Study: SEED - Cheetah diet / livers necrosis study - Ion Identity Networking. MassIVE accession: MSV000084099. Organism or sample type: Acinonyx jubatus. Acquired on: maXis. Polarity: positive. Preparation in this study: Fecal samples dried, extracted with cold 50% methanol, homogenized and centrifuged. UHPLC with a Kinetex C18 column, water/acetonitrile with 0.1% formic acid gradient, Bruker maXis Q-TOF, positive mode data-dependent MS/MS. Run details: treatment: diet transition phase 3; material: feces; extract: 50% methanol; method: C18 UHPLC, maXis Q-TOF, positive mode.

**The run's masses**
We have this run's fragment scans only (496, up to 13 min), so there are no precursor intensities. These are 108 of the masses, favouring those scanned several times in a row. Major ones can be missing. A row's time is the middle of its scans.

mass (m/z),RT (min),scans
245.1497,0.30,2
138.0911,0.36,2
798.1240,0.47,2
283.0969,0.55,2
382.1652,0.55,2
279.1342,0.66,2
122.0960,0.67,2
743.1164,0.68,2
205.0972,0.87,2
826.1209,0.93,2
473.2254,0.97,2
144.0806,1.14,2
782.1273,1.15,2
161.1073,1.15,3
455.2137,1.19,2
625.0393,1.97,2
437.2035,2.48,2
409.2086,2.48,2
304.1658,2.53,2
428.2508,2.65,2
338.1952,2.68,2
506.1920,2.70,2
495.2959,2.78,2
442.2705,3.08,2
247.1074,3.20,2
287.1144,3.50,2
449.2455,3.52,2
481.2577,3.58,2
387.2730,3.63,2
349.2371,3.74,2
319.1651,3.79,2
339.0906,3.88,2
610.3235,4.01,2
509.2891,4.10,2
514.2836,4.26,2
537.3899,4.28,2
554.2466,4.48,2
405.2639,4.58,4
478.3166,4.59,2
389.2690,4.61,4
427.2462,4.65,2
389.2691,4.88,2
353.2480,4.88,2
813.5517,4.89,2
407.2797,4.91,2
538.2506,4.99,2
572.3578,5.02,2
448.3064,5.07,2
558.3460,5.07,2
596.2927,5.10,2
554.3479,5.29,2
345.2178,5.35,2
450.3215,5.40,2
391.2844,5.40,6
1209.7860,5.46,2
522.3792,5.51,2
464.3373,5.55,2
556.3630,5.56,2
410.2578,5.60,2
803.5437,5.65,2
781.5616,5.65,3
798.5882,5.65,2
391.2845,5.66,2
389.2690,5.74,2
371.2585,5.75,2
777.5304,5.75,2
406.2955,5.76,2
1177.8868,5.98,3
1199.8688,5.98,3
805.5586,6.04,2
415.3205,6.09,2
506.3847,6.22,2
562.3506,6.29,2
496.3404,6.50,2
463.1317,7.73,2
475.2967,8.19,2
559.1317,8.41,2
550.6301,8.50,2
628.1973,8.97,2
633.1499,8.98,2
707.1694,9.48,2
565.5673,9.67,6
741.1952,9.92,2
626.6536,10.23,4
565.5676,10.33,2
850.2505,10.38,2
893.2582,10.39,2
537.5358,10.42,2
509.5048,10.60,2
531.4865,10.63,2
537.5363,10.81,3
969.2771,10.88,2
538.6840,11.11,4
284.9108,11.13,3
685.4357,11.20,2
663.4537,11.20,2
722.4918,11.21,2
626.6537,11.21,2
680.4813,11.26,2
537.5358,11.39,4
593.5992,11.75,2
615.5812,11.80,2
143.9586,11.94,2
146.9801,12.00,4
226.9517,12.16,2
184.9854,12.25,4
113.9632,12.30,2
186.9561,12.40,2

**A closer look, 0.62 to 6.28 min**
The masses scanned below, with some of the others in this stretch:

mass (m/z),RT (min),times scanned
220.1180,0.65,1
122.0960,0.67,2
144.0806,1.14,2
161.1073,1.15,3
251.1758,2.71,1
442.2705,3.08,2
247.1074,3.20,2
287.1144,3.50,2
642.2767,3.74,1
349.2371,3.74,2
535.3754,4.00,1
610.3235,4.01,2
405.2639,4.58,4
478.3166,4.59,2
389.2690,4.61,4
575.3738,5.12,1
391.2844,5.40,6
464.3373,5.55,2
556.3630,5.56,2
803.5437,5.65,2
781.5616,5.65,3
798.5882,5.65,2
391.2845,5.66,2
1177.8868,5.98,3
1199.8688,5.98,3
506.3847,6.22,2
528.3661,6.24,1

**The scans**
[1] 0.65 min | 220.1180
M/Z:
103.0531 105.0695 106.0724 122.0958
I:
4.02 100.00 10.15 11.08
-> [M+H]+ of C9H17NO5, probably pantothenic acid, CC(C)(CO)C(O)C(=O)NCCC(=O)O. Estimated probability 0.77. Class: Organooxygen compounds.
Chance of each structure for C9H17NO5 [M+H]+: pantothenic acid, CC(C)(CO)C(O)C(=O)NCCC(=O)O, p=77% | not listed, p=23%
Assigned peaks: 105.0695: C8H9+ | 122.0958: C8H12N+

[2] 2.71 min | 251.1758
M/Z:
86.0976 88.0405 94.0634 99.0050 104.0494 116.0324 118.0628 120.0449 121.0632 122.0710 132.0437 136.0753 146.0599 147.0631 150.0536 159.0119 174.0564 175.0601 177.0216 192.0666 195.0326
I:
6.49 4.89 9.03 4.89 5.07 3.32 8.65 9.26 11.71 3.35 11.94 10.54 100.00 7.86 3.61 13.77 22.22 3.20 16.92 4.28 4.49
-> Low-mass fragments fit 136.0753 C8H10NO+, 104.0494 C7H6N+. Formula: undetermined. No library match.

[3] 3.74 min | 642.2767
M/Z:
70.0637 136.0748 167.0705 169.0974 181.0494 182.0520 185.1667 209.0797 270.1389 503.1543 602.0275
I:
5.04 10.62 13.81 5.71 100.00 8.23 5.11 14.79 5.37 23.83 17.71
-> Low-mass fragments fit 169.0974 C8H13N2O2+, 167.0705 C9H11O3+. Formula: undetermined. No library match.

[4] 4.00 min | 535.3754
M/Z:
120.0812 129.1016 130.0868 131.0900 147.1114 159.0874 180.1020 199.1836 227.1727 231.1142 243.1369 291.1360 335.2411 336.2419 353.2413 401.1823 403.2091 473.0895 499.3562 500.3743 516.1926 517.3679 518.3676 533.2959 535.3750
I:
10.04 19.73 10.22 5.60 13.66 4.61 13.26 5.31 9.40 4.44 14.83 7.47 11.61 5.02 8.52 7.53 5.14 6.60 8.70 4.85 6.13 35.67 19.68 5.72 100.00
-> Tentative composition C30H51N2O6+.

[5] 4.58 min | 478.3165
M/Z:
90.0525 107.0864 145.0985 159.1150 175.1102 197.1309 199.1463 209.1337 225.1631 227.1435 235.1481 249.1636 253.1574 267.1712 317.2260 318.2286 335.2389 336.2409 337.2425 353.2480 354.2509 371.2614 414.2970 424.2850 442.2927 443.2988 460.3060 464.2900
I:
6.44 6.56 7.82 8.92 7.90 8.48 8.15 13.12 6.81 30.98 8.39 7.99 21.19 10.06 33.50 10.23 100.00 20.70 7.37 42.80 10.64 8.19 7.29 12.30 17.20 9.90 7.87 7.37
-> Neutral losses: 3 H2O to 424.2850. Formula: undetermined. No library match.

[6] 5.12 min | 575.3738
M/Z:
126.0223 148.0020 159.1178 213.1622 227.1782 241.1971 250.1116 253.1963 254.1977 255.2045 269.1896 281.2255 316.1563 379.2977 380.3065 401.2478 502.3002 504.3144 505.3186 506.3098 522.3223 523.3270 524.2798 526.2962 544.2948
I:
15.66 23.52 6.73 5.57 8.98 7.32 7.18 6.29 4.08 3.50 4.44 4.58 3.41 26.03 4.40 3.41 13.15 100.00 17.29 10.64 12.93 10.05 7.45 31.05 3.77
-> Tentatively CC(CCCC(C)C1CCC2C3C(O)CC4CC(O)CCC4(C)C3CC(O)C12C)C(=O)NCCS(=O)(=O)O or a related isomer (C29H51NO7S, [M+NH4]+). Estimated probability 0.51.
Chance of each structure for C29H51NO7S [M+NH4]+: CC(CCCC(C)C1CCC2C3C(O)CC4CC(O)CCC4(C)C3CC(O)C12C)C(=O)NCCS(=O)(=O)O, p=26% | CC(CCCC(C)C1CCC2C3C(O)CC4CC(O)CC(O)C4(C)C3CCC12C)C(=O)NCCS(=O)(=O)O, p=4% | not listed, p=70%
Assigned peaks: 126.0223: C2H8NO3S+ | 269.1896: C19H25O+ | 281.2255: C21H29+ | 504.3144: C29H46NO4S+ | 522.3223: C29H48NO5S+ (2 H2O + NH3 lost)

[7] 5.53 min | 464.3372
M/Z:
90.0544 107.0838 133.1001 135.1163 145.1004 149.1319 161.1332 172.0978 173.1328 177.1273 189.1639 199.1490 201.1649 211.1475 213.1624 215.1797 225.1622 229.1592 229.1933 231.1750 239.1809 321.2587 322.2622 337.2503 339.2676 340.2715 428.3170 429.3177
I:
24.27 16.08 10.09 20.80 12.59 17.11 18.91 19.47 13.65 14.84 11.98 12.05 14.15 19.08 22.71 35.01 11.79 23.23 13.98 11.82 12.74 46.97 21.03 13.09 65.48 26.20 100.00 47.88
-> Putatively Ala-DCA (C27H45NO5, [M+H]+): CC(NC(=O)CCC(C)C1CCC2C3CCC4CC(O)CCC4(C)C3CC(O)C12C)C(=O)O Could also be CC(CCC(=O)NCCC(=O)O)C1CCC2C3CCC4CC(O)CCC4(C)C3CC(O)C12C.
Assigned peaks: 90.0544: C3H8NO2+ | 133.1001: C10H13+ | 135.1163: C10H15+ | 145.1004: C11H13+ | 149.1319: C11H17+ | 161.1332: C12H17+ | 173.1328: C13H17+ | 177.1273: C12H17O+ | 189.1639: C14H21+ | 211.1475: C16H19+ | 215.1797: C16H23+ | 229.1592: C16H21O+ | 231.1750: C16H23O+ | 321.2587: C24H33+ | 339.2676: C24H35O+ | 428.3170: C27H42NO3+ (2 H2O lost)

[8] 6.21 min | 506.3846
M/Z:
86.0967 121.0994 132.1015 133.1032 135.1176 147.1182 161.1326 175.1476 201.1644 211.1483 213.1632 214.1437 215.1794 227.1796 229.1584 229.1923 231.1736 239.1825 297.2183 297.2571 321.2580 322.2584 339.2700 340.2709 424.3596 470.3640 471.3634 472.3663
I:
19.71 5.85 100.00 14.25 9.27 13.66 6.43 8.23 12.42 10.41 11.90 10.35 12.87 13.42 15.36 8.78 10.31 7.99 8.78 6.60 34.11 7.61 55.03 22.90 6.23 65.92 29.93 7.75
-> Likely leucinodeoxycholic acid, CC(C)CC(NC(=O)CCC(C)C1CCC2C3CCC4CC(O)CCC4(C)C3CC(O)C12C)C(=O)O or a close isomer (C30H51NO5, [M+H]+). Estimated probability 0.75.
Assigned peaks: 86.0967: C5H12N+ | 132.1015: C6H14NO2+ | 135.1176: C10H15+ | 161.1326: C12H17+ | 175.1476: C13H19+ | 201.1644: C15H21+ | 211.1483: C16H19+ | 213.1632: C16H21+ | 214.1437: C11H20NO3+ | 215.1794: C16H23+ | 227.1796: C17H23+ | 229.1584: C16H21O+ | 231.1736: C16H23O+ | 297.2571: C22H33+ | 470.3640: C30H48NO3+ (2 H2O lost)

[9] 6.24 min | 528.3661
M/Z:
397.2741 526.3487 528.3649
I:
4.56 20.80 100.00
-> Comes out with scan 8, and the two masses fit one molecule, C30H51NO5, as [M+H]+ there and [M+Na]+ here. That would make the ion C30H51NNaO5+.

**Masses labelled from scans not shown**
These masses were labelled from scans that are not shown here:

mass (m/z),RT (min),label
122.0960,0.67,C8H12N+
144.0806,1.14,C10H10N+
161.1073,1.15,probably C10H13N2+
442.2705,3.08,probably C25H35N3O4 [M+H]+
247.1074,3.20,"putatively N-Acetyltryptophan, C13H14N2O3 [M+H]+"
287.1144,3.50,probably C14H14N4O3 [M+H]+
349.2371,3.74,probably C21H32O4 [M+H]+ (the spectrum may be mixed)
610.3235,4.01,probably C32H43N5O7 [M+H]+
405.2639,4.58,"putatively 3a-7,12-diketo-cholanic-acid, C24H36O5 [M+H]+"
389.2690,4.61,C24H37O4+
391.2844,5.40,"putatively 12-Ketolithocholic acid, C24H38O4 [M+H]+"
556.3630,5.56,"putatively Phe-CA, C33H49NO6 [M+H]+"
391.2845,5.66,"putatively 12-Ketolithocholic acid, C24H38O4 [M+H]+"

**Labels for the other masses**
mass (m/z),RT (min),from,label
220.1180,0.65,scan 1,"likely pantothenic acid, C9H17NO5 [M+H]+"
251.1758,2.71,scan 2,unassigned
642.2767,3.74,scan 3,unassigned
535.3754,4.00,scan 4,tentatively C30H51N2O6+
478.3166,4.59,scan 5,unassigned
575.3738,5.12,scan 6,"tentatively CC(CCCC(C)C1CCC2C3C(O)CC4CC(O)CCC4(C)C3CC(O)C12C)C(=O)NCCS(=O)(=O)O or an isomer, C29H51NO7S [M+NH4]+"
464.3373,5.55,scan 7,"putatively Ala-DCA or an isomer, C27H45NO5 [M+H]+"
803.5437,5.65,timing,probably [2M+Na]+ of the molecule that gives 391.2845 (putatively 12-Ketolithocholic acid)
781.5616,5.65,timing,probably [2M+H]+ of the molecule that gives 391.2845 (putatively 12-Ketolithocholic acid)
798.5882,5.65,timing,probably [2M+NH4]+ of the molecule that gives 391.2845 (putatively 12-Ketolithocholic acid)
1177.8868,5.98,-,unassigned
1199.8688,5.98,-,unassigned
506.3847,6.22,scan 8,"likely leucinodeoxycholic acid or an isomer, C30H51NO5 [M+H]+"
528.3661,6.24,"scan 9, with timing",probably [M+Na]+ of the molecule that gives 506.3847 (likely leucinodeoxycholic acid or an isomer)

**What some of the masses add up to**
- At 5.66 min, 4 masses probably come from one molecule, putatively 12-Ketolithocholic acid (C24H38O4): 391.2845 [M+H]+, 781.5616 [2M+H]+, 803.5437 [2M+Na]+ and 798.5882 [2M+NH4]+.
- At 6.22 min, 2 masses probably come from one molecule, likely leucinodeoxycholic acid or an isomer (C30H51NO5): 506.3847 [M+H]+ and 528.3661 [M+Na]+.